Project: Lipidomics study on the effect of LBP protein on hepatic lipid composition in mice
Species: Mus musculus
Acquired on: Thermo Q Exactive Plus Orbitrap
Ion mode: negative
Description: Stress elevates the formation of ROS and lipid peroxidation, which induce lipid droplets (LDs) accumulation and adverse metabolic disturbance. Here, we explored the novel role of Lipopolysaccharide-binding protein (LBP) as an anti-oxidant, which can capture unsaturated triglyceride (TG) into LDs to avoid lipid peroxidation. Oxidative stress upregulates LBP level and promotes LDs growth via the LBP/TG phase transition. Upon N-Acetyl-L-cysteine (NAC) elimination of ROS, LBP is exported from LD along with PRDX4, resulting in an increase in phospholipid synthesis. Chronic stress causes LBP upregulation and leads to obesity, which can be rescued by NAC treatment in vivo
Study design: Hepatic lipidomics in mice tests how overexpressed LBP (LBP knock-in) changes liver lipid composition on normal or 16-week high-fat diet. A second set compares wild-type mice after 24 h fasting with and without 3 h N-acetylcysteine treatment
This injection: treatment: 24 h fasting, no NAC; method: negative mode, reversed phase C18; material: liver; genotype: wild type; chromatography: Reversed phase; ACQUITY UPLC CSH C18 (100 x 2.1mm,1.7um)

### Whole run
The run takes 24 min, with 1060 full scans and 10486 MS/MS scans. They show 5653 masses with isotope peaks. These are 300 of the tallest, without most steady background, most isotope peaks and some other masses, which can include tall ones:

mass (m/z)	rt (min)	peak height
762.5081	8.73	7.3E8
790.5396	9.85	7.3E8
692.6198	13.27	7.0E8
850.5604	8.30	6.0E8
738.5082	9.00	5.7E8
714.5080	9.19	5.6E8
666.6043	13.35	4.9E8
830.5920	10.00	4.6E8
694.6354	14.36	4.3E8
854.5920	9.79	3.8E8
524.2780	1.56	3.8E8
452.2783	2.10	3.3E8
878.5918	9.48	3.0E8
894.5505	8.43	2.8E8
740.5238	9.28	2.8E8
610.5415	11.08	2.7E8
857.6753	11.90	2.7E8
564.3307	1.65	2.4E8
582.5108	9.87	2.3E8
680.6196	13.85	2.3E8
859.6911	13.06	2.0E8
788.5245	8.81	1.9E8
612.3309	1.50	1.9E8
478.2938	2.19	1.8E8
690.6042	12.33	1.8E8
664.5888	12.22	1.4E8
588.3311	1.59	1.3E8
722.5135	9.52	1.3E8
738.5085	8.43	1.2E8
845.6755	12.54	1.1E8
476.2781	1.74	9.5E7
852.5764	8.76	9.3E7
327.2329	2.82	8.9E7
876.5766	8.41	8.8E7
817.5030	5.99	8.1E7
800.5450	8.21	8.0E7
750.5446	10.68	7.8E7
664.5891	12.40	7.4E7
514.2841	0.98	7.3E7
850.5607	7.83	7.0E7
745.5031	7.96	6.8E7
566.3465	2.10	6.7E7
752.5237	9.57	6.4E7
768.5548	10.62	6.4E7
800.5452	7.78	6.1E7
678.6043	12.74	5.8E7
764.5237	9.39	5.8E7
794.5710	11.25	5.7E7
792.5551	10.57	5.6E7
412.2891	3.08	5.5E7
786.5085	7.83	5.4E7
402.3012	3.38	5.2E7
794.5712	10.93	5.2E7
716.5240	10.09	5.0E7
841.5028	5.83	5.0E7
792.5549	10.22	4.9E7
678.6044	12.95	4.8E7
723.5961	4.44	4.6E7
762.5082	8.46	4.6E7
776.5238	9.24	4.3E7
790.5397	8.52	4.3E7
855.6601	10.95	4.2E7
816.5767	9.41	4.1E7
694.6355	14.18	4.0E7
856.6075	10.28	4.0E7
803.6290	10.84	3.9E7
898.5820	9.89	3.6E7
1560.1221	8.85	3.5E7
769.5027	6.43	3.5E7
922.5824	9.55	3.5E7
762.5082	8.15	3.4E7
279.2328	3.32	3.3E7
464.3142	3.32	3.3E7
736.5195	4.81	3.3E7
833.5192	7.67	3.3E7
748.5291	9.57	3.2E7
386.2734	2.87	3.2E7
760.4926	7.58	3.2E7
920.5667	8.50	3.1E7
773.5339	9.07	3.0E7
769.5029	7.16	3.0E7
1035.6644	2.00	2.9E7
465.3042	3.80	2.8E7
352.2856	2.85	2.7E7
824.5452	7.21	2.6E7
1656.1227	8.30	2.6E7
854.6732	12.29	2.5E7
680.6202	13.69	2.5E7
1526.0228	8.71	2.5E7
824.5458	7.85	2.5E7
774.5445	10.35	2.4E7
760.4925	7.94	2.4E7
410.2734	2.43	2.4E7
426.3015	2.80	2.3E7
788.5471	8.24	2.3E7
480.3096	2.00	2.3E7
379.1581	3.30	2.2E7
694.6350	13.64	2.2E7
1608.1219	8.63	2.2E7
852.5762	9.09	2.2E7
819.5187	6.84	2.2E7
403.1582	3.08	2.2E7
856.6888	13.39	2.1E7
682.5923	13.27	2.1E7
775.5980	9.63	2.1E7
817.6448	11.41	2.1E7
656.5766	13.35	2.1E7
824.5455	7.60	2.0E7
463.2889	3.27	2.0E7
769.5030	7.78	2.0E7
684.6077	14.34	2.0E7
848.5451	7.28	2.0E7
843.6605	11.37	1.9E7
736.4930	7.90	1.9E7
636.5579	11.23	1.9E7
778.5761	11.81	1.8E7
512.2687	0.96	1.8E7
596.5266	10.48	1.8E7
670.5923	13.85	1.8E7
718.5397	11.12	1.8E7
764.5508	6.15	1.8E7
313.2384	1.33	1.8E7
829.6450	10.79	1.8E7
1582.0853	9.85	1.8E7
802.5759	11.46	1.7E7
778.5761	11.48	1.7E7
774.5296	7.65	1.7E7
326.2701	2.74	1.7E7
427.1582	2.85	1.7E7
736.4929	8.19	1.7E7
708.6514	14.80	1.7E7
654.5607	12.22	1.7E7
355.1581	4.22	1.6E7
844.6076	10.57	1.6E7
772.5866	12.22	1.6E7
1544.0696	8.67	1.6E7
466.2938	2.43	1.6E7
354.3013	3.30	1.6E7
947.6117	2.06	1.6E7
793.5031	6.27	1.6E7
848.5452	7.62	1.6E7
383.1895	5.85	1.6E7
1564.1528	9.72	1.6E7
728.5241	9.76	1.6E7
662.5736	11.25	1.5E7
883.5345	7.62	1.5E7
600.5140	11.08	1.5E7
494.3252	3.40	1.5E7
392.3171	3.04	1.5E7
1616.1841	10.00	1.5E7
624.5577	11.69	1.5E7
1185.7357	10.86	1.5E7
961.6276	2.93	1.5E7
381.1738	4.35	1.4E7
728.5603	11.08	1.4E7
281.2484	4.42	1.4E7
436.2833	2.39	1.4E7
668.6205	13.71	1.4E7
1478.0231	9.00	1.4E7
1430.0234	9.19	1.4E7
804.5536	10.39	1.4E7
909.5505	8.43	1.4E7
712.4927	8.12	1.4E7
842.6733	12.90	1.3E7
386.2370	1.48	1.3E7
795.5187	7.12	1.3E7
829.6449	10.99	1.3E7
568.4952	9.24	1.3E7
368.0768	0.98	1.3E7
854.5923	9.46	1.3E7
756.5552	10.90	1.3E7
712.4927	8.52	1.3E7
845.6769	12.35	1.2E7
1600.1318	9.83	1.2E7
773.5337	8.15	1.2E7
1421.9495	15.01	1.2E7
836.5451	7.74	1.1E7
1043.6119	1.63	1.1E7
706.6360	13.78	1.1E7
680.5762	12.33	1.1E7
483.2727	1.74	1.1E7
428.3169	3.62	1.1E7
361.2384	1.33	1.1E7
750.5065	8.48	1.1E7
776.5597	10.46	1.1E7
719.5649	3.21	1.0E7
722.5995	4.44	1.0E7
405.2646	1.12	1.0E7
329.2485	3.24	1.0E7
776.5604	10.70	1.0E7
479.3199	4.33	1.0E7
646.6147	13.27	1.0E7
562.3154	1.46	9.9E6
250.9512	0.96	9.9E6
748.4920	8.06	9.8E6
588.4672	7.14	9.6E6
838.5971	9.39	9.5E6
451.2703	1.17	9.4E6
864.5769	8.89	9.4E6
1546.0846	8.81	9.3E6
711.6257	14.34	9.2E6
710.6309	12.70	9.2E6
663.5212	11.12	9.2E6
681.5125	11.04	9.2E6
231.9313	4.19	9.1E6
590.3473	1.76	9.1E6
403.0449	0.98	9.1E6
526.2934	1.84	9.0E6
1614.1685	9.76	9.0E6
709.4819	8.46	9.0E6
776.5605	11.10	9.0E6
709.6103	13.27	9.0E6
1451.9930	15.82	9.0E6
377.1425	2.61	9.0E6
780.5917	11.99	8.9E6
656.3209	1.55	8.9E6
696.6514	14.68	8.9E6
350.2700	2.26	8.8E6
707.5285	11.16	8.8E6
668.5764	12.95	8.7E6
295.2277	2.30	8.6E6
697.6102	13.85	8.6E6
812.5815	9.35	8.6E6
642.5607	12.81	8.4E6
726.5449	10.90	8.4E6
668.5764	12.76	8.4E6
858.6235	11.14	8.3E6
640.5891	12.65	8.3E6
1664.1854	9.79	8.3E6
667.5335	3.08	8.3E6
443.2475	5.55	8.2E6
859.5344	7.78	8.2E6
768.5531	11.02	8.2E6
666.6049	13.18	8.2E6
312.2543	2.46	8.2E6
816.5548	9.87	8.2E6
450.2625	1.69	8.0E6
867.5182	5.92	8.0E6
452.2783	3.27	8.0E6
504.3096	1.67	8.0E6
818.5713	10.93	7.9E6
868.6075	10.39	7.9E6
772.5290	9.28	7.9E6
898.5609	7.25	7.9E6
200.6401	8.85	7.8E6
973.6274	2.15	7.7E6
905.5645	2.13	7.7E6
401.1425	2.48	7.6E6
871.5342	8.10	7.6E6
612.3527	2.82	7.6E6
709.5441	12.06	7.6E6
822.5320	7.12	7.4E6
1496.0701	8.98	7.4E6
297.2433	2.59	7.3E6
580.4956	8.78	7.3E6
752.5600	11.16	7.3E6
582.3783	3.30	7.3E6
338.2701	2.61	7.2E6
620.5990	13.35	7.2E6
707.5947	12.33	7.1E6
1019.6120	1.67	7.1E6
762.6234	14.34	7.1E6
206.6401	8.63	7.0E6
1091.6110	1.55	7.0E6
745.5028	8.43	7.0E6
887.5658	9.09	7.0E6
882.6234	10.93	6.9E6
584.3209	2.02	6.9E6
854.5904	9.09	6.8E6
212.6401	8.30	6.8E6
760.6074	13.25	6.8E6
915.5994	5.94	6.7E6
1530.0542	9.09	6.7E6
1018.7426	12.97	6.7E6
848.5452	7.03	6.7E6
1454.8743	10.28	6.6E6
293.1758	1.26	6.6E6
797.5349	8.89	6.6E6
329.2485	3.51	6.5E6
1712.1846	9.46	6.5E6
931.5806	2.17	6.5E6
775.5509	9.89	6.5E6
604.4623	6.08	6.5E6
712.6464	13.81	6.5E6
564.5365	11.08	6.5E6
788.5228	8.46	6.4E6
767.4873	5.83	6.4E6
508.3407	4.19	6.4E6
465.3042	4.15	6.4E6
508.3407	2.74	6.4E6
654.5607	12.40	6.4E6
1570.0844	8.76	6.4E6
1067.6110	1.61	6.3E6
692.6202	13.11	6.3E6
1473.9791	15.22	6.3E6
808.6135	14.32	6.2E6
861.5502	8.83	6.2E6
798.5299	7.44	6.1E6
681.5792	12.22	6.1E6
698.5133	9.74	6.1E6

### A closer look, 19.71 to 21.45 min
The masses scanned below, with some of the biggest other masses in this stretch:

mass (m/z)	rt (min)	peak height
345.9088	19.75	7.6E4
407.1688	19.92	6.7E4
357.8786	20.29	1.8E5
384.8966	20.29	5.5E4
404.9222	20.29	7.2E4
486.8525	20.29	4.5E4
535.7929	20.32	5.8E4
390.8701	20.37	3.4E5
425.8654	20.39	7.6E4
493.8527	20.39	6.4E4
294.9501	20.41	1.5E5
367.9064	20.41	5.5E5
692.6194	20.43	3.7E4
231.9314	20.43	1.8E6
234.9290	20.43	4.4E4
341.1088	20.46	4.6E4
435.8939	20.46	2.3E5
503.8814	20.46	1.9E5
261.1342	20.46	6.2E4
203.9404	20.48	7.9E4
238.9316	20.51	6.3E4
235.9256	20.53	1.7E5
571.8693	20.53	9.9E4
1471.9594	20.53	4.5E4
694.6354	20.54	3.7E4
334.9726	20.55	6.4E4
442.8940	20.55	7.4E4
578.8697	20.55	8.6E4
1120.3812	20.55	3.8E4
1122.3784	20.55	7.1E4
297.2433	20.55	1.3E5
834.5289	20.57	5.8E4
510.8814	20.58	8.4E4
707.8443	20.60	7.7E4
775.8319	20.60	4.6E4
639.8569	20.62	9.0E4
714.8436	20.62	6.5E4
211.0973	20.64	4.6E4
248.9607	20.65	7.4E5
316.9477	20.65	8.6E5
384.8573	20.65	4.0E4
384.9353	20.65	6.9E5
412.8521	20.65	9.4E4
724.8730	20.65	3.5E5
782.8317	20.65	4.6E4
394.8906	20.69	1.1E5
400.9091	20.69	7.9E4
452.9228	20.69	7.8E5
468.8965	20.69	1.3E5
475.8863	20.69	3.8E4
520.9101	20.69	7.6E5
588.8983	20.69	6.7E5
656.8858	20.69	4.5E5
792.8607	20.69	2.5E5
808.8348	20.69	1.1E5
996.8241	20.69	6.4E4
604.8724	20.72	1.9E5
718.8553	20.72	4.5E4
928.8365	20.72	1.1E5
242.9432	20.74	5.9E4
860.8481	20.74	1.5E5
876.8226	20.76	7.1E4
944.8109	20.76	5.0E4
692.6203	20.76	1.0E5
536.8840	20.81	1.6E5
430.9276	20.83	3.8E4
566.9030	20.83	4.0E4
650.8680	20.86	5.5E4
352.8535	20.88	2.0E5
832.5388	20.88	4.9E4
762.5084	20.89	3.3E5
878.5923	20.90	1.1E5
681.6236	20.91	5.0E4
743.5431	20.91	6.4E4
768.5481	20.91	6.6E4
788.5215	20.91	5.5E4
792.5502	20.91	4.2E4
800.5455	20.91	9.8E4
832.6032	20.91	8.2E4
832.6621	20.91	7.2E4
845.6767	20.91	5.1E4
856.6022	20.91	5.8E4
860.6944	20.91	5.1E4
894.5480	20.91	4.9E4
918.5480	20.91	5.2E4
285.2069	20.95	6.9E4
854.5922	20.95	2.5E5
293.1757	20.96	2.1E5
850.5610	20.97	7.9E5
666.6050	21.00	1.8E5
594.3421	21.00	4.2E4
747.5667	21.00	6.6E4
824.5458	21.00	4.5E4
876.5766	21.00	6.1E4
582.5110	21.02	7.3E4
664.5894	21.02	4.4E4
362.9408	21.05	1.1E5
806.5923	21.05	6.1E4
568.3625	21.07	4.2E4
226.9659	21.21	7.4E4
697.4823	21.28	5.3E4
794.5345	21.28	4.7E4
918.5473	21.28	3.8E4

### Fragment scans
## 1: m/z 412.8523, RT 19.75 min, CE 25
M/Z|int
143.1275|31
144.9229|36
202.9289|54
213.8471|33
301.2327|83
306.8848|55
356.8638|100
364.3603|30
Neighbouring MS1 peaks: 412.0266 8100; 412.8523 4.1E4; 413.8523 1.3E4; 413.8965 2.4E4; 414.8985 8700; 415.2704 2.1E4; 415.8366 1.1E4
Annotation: Likely inorganic or metal-containing ion. A better scan would help confirm this. (p = 0.78)

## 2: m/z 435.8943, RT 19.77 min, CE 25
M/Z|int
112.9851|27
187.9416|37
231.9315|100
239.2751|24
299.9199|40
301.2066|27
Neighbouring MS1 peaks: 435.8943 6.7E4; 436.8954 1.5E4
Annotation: Likely inorganic or metal-containing ion. (p = 0.80)

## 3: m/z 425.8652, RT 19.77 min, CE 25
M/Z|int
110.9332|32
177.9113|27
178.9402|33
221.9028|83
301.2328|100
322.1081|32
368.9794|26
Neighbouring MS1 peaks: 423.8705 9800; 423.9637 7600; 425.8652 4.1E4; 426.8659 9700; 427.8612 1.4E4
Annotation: Likely inorganic or metal-containing ion. (p = 0.65)

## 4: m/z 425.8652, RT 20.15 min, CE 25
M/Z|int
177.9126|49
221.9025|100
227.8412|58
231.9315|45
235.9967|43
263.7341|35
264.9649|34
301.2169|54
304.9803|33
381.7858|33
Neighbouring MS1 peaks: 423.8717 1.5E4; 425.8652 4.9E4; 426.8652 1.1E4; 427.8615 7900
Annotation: Likely inorganic or metal-containing ion. (p = 0.65)

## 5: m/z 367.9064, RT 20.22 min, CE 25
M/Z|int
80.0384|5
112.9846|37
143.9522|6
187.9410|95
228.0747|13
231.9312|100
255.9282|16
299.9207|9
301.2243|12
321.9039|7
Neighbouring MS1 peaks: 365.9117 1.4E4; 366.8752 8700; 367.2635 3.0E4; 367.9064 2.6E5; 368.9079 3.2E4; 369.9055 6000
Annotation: Likely inorganic or metal-containing ion. (p = 0.80)

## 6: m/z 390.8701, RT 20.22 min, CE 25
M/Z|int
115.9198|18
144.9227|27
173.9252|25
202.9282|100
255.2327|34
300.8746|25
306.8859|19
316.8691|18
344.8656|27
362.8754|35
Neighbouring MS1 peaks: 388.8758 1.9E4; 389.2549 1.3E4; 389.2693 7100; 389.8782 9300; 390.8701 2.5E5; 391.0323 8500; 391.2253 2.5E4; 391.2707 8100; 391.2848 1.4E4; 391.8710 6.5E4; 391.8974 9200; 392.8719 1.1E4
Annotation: Likely inorganic or metal-containing ion. (p = 0.80)

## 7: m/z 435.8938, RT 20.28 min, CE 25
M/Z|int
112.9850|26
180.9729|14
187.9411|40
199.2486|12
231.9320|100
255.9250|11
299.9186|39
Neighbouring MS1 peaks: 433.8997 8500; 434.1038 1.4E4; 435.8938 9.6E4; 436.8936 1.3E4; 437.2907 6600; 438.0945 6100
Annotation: Likely inorganic or metal-containing ion. (p = 0.80)

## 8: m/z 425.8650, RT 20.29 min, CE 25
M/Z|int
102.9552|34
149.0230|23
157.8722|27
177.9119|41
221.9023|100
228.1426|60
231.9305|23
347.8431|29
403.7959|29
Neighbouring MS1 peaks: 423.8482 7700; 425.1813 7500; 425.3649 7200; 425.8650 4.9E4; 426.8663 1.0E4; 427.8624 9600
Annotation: Likely inorganic or metal-containing ion. (p = 0.65)

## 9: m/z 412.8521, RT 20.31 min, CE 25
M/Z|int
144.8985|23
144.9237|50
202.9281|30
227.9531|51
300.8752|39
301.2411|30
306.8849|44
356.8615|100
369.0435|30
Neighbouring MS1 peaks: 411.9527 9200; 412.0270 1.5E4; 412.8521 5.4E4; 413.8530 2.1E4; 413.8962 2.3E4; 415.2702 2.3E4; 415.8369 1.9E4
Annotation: Likely inorganic or metal-containing ion. (p = 0.80)

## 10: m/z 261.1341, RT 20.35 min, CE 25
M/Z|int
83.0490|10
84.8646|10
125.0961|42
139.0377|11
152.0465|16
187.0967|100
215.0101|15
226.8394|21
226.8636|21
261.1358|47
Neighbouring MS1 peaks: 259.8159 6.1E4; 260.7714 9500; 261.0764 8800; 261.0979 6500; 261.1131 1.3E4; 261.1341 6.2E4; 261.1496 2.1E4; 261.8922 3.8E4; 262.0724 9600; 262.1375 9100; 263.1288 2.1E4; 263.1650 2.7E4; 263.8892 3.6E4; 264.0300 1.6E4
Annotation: Composition C12H21O6-; not identified further. A better scan would help confirm this. (p = 0.94).
Fragment ions: 261.1358 precursor; 187.0967 C9H15O4-; 125.0961 C8H13O-

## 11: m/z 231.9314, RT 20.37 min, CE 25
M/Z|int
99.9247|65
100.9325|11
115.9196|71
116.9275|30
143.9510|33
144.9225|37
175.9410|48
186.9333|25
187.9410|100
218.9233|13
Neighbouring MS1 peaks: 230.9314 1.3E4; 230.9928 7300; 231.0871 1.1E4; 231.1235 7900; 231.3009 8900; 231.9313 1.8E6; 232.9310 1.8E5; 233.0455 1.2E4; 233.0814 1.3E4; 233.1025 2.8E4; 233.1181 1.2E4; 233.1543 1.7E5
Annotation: Likely inorganic or metal-containing ion. (p = 0.80)

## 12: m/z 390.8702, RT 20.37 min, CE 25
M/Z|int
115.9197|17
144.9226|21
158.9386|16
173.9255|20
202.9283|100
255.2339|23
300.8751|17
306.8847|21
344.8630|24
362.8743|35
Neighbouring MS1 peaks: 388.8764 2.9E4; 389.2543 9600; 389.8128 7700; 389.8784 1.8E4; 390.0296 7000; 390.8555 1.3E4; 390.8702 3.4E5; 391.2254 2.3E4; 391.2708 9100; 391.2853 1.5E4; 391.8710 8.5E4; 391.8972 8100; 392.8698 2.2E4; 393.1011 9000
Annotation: Likely inorganic or metal-containing ion. (p = 0.80)

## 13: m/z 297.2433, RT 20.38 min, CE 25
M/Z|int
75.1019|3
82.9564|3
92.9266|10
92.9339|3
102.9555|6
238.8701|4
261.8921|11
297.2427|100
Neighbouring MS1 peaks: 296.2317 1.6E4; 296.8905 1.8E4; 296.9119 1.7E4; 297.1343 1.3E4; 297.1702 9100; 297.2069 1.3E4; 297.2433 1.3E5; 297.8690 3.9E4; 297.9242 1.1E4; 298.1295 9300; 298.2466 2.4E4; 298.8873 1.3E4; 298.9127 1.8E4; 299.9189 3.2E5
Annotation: Best ion formula, uncertain: C18H33O3-. A better scan would help confirm this.

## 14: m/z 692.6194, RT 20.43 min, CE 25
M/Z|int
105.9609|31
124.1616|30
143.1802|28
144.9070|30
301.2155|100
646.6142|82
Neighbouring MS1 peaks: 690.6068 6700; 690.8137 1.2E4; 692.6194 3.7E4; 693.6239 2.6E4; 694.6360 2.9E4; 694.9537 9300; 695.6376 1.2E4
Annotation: Best ion formula, uncertain: C43H82NO5-.

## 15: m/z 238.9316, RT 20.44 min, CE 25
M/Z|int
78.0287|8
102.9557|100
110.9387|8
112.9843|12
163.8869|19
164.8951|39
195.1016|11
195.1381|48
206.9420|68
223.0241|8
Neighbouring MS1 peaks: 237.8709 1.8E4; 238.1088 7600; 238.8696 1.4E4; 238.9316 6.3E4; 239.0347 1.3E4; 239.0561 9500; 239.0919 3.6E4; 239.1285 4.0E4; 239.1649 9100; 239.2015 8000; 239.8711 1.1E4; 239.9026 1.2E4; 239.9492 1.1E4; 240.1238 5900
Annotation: Likely inorganic or metal-containing ion. (p = 0.80) The spectrum may be mixed.

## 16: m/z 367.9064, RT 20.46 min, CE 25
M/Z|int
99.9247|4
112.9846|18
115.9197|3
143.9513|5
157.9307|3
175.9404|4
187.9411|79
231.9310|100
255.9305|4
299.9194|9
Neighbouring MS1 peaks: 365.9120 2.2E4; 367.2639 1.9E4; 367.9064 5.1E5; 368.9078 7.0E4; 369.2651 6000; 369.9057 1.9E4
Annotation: Likely inorganic or metal-containing ion. (p = 0.80)

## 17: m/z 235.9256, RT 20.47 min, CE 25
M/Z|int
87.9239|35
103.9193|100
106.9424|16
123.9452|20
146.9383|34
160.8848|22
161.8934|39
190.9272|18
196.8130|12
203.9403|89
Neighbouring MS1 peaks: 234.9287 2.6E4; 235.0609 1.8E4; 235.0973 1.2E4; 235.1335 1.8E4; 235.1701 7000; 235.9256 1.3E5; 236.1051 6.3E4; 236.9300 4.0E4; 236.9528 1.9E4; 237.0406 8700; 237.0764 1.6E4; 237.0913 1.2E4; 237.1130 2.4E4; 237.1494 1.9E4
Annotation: Likely inorganic or metal-containing ion. (p = 0.80)

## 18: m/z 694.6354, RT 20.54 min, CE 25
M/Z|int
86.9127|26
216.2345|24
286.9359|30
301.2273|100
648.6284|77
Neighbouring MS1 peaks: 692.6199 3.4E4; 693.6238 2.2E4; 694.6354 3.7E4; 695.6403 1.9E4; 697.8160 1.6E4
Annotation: Best ion formula, uncertain: C43H84NO5-.

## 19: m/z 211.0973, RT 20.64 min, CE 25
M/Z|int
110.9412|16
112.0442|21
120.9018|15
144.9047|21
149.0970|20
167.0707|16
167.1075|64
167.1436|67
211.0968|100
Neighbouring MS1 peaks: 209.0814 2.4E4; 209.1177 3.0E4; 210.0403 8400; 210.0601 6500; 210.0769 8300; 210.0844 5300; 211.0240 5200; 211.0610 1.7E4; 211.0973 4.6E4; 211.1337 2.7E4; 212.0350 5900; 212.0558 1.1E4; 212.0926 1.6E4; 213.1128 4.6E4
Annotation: Precursor loses CO2 to 167.1075. The spectrum may be mixed.

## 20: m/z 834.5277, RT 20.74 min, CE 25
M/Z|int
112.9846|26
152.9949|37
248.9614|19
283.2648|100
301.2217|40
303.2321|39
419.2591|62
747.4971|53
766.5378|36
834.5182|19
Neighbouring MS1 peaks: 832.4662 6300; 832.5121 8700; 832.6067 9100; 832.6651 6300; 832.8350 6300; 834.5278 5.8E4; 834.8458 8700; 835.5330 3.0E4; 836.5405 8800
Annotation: Ion C46H77NO10P-, likely [M-H]- of C46H78NO10P; structure open. (p = 0.96). Likely class: Glycerophospholipids.
Fragment ions: 747.4971 C43H72O8P-; 419.2591 C28H35O3-; 303.2321 C20H31O2-; 283.2648 C18H35O2-; 152.9949 C3H6O5P-

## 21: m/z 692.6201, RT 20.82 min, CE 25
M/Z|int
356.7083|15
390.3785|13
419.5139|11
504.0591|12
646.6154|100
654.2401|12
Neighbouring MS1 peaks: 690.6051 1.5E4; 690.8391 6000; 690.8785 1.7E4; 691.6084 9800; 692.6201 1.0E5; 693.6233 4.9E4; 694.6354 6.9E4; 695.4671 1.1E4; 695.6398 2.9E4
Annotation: Composition C43H82NO5-; not identified further. (p = 0.98). Likely class: Sphingolipids.
Fragment ions: 646.6154 C42H80NO3-

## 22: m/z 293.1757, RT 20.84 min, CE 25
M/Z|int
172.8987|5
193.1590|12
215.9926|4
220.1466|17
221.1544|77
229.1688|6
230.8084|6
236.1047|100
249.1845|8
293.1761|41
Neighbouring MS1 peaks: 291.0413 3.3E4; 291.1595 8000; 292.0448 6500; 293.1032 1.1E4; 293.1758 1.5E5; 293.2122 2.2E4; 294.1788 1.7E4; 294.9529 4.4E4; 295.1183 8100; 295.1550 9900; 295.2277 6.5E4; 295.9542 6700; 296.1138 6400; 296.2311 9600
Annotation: Composition C17H25O4-; not identified further. (p = 1.00).
Fragment ions: 293.1761 precursor; 236.1047 C13H16O4-•; 221.1544 C14H21O2-; 220.1466 C14H20O2-•; 193.1590 C13H21O-

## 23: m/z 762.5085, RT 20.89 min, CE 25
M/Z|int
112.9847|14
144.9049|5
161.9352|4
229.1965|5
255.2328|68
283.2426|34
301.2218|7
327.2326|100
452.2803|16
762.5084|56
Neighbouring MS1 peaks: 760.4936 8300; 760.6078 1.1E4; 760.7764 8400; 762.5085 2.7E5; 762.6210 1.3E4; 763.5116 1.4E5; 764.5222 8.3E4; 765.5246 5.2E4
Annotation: [M-H]- of PE 38:6, C43H74NO8P. (p = 0.99).
Fragment ions: 762.5084 precursor; 452.2803 C28H38NO4-; 327.2326 C22H31O2-; 283.2426 C21H31-; 255.2328 C16H31O2-; 229.1965 C17H25-

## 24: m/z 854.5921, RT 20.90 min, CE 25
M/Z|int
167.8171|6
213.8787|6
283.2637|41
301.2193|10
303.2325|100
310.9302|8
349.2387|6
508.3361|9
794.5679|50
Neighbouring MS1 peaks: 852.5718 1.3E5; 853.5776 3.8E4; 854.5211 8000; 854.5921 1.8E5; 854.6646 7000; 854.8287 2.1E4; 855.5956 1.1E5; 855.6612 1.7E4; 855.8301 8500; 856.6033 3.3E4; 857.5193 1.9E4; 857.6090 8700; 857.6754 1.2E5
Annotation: Level 3: PC 18:0_20:4 | C46H84NO8P | [M+HCOO]-.
Fragment ions: 794.5679 C45H81NO8P-; 349.2387 C21H33O4-; 303.2325 C20H31O2-; 283.2637 C18H35O2-

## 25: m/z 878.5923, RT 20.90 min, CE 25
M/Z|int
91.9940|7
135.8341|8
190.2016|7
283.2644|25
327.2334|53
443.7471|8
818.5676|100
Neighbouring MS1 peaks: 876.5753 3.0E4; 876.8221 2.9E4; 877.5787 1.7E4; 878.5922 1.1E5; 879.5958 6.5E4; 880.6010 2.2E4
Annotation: The fragments point to phosphatidylcholine: PC 18:0_22:6, C48H84NO8P, [M+HCOO]-.
Fragment ions: 818.5676 C47H81NO8P-; 327.2334 C22H31O2-; 283.2644 C18H35O2-

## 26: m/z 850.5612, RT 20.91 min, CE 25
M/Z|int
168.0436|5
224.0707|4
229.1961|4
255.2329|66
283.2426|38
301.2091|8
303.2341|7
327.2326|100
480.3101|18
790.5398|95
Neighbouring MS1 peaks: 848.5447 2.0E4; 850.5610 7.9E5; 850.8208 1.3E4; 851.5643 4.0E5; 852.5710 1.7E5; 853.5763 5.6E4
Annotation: Fragments are those of a phosphatidylcholine. Mass fits PC 16:0_22:6, C46H80NO8P, as [M+HCOO]-. Chain lengths come from the fragments; sn-positions and double-bond positions are open.
Fragment ions: 790.5398 C45H77NO8P-; 327.2326 C22H31O2-; 283.2426 C21H31-; 255.2329 C16H31O2-; 229.1961 C17H25-; 224.0707 C14H10NO2-; 168.0436 C4H11NO4P-

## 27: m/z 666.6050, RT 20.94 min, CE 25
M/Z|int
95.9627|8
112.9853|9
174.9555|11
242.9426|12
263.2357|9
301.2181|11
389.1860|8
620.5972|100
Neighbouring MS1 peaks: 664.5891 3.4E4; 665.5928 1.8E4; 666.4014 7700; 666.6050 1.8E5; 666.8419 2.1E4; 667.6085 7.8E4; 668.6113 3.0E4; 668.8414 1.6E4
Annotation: Composition C41H80NO5-; not identified further. (p = 1.00). Likely class: Sphingolipids.
Fragment ions: 620.5972 C40H78NO3-

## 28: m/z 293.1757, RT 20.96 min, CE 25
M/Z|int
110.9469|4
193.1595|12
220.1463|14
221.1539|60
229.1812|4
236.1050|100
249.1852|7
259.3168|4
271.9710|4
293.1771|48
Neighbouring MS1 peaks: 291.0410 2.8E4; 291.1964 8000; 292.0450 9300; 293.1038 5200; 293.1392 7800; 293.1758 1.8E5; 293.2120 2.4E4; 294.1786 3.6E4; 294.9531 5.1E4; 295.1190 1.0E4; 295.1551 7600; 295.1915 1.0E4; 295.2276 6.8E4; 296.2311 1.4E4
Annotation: Composition C17H25O4-; not identified further. (p = 1.00).
Fragment ions: 293.1771 precursor; 249.1852 C16H25O2-; 236.1050 C13H16O4-•; 221.1539 C14H21O2-; 220.1463 C14H20O2-•; 193.1595 C13H21O-

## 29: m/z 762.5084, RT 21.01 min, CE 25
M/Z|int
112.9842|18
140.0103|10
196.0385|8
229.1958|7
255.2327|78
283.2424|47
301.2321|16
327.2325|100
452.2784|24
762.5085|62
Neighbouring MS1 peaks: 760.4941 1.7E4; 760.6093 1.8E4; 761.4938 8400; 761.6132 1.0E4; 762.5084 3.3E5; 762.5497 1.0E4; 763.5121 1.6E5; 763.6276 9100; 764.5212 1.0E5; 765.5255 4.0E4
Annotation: The fragments point to phosphatidylethanolamine: PE 16:0_22:6, C43H74NO8P, [M-H]-. Double-bond positions are not determined.
Fragment ions: 762.5085 precursor; 452.2784 C21H43NO7P-; 327.2325 C22H31O2-; 283.2424 C21H31-; 255.2327 C16H31O2-; 229.1958 C17H25-; 196.0385 C5H11NO5P-

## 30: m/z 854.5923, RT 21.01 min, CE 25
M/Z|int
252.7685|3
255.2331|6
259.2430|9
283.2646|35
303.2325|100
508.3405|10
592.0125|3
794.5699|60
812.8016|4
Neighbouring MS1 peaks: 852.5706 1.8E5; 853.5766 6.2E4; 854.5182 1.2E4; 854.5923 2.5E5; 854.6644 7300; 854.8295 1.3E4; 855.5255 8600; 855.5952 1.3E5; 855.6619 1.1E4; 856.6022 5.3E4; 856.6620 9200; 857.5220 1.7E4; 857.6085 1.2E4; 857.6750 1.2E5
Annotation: PC 18:0_20:4, C46H84NO8P, [M+HCOO]-; phosphatidylcholine by its class-specific fragments. Double-bond positions are not determined.
Fragment ions: 794.5699 C45H81NO8P-; 508.3405 C25H51NO7P-; 303.2325 C20H31O2-; 283.2646 C18H35O2-; 259.2430 C19H31-; 255.2331 C16H31O2-

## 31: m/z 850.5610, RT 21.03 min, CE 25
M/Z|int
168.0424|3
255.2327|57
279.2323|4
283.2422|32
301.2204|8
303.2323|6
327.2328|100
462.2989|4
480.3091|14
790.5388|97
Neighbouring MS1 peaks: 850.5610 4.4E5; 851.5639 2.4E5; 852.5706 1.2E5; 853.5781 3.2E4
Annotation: Lipid: PC 16:0_22:6 (C46H80NO8P, [M+HCOO]-).
Fragment ions: 790.5388 C45H77NO8P-; 480.3091 C23H47NO7P-; 327.2328 C22H31O2-; 303.2323 C20H31O2-; 283.2422 C21H31-; 279.2323 C18H31O2-; 255.2327 C16H31O2-

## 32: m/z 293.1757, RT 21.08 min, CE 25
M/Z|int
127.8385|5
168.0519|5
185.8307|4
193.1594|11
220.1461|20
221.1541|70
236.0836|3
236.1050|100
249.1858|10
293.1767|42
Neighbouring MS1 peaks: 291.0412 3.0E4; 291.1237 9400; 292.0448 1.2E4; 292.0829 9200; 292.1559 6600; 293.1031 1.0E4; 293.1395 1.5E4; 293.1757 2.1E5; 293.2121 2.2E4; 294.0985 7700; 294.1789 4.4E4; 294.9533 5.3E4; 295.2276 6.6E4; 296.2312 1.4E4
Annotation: Composition C17H25O4-; not identified further. (p = 1.00).
Fragment ions: 293.1767 precursor; 249.1858 C16H25O2-; 236.1050 C13H16O4-•; 221.1541 C14H21O2-; 220.1461 C14H20O2-•; 193.1594 C13H21O-

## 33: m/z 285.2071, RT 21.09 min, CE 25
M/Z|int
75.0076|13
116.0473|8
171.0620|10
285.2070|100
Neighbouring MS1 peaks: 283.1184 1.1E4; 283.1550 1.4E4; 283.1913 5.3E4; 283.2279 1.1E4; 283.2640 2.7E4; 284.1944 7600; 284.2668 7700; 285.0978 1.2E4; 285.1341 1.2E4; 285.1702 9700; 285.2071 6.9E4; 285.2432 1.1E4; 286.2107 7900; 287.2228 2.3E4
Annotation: Composition C16H29O4-; not identified further.

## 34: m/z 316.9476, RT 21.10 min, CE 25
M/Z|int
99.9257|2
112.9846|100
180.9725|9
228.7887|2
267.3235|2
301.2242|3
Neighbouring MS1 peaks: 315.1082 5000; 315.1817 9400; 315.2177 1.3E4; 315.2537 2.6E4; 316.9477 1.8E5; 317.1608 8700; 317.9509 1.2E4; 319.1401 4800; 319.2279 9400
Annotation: Likely inorganic or metal-containing ion. (p = 0.65)

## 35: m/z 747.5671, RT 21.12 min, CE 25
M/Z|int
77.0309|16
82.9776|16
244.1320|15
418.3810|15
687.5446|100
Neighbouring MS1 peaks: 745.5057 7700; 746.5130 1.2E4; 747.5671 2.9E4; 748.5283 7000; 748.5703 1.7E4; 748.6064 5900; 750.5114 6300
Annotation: A weak lead: PE-Cer 36:1;O2, C38H77N2O6P, [M+CH3COO]-. (p = 0.64).
Fragment ions: 687.5446 C38H76N2O6P-; 244.1320 C8H23NO5P-

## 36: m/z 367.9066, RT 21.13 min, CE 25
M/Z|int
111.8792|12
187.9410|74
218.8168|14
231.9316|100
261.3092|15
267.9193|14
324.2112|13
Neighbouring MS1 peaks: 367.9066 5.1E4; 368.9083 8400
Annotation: Likely inorganic or metal-containing ion. (p = 0.65)

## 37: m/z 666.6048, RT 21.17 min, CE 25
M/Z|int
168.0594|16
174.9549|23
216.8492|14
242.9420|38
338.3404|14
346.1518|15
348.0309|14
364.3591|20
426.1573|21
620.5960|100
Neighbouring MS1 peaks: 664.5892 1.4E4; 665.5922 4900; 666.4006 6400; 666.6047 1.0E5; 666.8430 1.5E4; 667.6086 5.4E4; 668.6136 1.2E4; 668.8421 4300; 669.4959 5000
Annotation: Composition C41H80NO5-; not identified further.

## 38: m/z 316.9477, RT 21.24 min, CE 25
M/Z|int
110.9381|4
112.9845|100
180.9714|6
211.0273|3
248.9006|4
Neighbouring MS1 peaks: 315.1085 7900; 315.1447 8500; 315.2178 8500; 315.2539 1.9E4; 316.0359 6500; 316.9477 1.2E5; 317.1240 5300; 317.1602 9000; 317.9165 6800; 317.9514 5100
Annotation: Likely inorganic or metal-containing ion. (p = 0.80)

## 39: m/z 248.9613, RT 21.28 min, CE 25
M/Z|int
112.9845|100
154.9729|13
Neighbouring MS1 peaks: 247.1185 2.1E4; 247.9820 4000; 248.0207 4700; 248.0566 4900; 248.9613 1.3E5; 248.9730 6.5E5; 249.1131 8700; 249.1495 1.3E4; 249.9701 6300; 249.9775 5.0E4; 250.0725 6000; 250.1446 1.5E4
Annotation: Likely inorganic or metal-containing ion. A better scan would help confirm this. (p = 0.75) The spectrum may be mixed.

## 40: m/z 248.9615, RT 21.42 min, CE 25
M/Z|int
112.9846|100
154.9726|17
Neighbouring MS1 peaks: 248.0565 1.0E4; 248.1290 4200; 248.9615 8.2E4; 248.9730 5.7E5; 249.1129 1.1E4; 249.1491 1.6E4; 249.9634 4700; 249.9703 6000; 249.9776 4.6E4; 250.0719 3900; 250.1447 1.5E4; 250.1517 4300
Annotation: Likely inorganic or metal-containing ion. A better scan would help confirm this. (p = 0.78) The spectrum may be mixed.

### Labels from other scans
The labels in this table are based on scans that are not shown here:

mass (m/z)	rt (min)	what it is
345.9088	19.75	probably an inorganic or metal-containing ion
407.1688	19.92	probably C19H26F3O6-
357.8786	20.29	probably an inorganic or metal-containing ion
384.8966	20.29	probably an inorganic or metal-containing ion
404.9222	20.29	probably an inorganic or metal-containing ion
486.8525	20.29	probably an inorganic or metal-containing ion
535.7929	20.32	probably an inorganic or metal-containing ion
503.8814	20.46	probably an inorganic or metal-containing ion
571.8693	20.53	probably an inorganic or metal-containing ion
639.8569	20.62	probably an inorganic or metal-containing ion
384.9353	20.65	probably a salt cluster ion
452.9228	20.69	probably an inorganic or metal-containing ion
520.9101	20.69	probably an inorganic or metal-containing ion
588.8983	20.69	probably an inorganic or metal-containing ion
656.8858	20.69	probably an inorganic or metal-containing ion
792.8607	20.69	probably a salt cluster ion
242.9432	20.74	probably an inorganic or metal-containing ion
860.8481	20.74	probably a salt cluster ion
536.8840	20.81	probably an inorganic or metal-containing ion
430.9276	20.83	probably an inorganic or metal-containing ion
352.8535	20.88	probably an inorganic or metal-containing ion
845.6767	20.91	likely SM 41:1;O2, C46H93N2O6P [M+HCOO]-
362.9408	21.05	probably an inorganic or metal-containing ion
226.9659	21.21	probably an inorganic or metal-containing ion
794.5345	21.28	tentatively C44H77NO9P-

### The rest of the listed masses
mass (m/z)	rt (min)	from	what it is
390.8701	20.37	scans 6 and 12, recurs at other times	probably an inorganic or metal-containing ion (perhaps background, or a peak's tail)
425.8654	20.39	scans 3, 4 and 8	probably an inorganic or metal-containing ion
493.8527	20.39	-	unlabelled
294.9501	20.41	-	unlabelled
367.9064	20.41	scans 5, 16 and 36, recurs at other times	probably an inorganic or metal-containing ion (perhaps background, or a peak's tail)
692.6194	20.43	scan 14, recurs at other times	tentatively C43H82NO5- (perhaps background, or a peak's tail)
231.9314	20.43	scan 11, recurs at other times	probably an inorganic or metal-containing ion (perhaps background, or a peak's tail)
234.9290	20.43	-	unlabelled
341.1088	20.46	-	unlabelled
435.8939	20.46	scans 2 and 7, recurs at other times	probably an inorganic or metal-containing ion (perhaps background, or a peak's tail)
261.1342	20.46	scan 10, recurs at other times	probably C12H21O6- (perhaps background, or a peak's tail)
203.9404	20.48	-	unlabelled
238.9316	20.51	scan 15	probably an inorganic or metal-containing ion
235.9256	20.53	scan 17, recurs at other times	probably an inorganic or metal-containing ion (perhaps background, or a peak's tail)
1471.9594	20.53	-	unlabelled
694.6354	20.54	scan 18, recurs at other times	tentatively C43H84NO5- (perhaps background, or a peak's tail)
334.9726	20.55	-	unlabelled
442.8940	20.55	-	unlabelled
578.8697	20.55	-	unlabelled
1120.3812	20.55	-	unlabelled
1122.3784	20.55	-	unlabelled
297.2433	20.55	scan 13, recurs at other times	tentatively C18H33O3- (perhaps background, or a peak's tail)
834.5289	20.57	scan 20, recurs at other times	probably C46H78NO10P [M-H]- (perhaps background, or a peak's tail)
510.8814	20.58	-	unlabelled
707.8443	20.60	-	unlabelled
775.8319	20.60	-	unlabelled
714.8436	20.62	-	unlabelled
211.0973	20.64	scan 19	unlabelled
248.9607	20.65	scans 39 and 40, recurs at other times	probably an inorganic or metal-containing ion (perhaps background, or a peak's tail)
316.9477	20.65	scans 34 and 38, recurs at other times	probably an inorganic or metal-containing ion (perhaps background, or a peak's tail)
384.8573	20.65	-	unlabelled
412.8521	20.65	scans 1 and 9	probably an inorganic or metal-containing ion
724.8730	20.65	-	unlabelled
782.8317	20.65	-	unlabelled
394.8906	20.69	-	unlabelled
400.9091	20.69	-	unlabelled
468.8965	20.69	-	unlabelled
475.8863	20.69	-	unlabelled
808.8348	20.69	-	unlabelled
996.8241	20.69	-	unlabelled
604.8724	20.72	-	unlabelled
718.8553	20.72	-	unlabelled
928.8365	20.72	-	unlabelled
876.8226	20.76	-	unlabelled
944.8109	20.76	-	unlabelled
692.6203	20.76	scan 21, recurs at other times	C43H82NO5- (perhaps background, or a peak's tail)
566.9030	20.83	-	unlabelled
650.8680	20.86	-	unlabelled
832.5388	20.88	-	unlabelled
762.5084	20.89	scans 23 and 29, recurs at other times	PE 38:6, C43H74NO8P [M-H]- (perhaps background, or a peak's tail)
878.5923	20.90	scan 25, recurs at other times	PC 18:0_22:6, C48H84NO8P [M+HCOO]- (perhaps background, or a peak's tail)
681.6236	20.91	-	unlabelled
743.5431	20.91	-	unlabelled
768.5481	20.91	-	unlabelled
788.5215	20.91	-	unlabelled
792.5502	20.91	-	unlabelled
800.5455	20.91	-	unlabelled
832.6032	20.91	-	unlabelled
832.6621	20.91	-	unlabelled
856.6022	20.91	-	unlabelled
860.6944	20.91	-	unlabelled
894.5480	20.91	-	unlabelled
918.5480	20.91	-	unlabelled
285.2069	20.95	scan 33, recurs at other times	probably C16H29O4- (perhaps background, or a peak's tail)
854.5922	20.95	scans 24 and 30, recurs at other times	PC 18:0_20:4, C46H84NO8P [M+HCOO]- (perhaps background, or a peak's tail)
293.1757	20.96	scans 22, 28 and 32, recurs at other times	C17H25O4- (perhaps background, or a peak's tail)
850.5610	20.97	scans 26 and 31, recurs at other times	PC 16:0_22:6, C46H80NO8P [M+HCOO]- (perhaps background, or a peak's tail)
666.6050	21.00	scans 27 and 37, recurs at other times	C41H80NO5- (perhaps background, or a peak's tail)
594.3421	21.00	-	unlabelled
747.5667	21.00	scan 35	tentatively PE-Cer 36:1;O2, C38H77N2O6P [M+CH3COO]-
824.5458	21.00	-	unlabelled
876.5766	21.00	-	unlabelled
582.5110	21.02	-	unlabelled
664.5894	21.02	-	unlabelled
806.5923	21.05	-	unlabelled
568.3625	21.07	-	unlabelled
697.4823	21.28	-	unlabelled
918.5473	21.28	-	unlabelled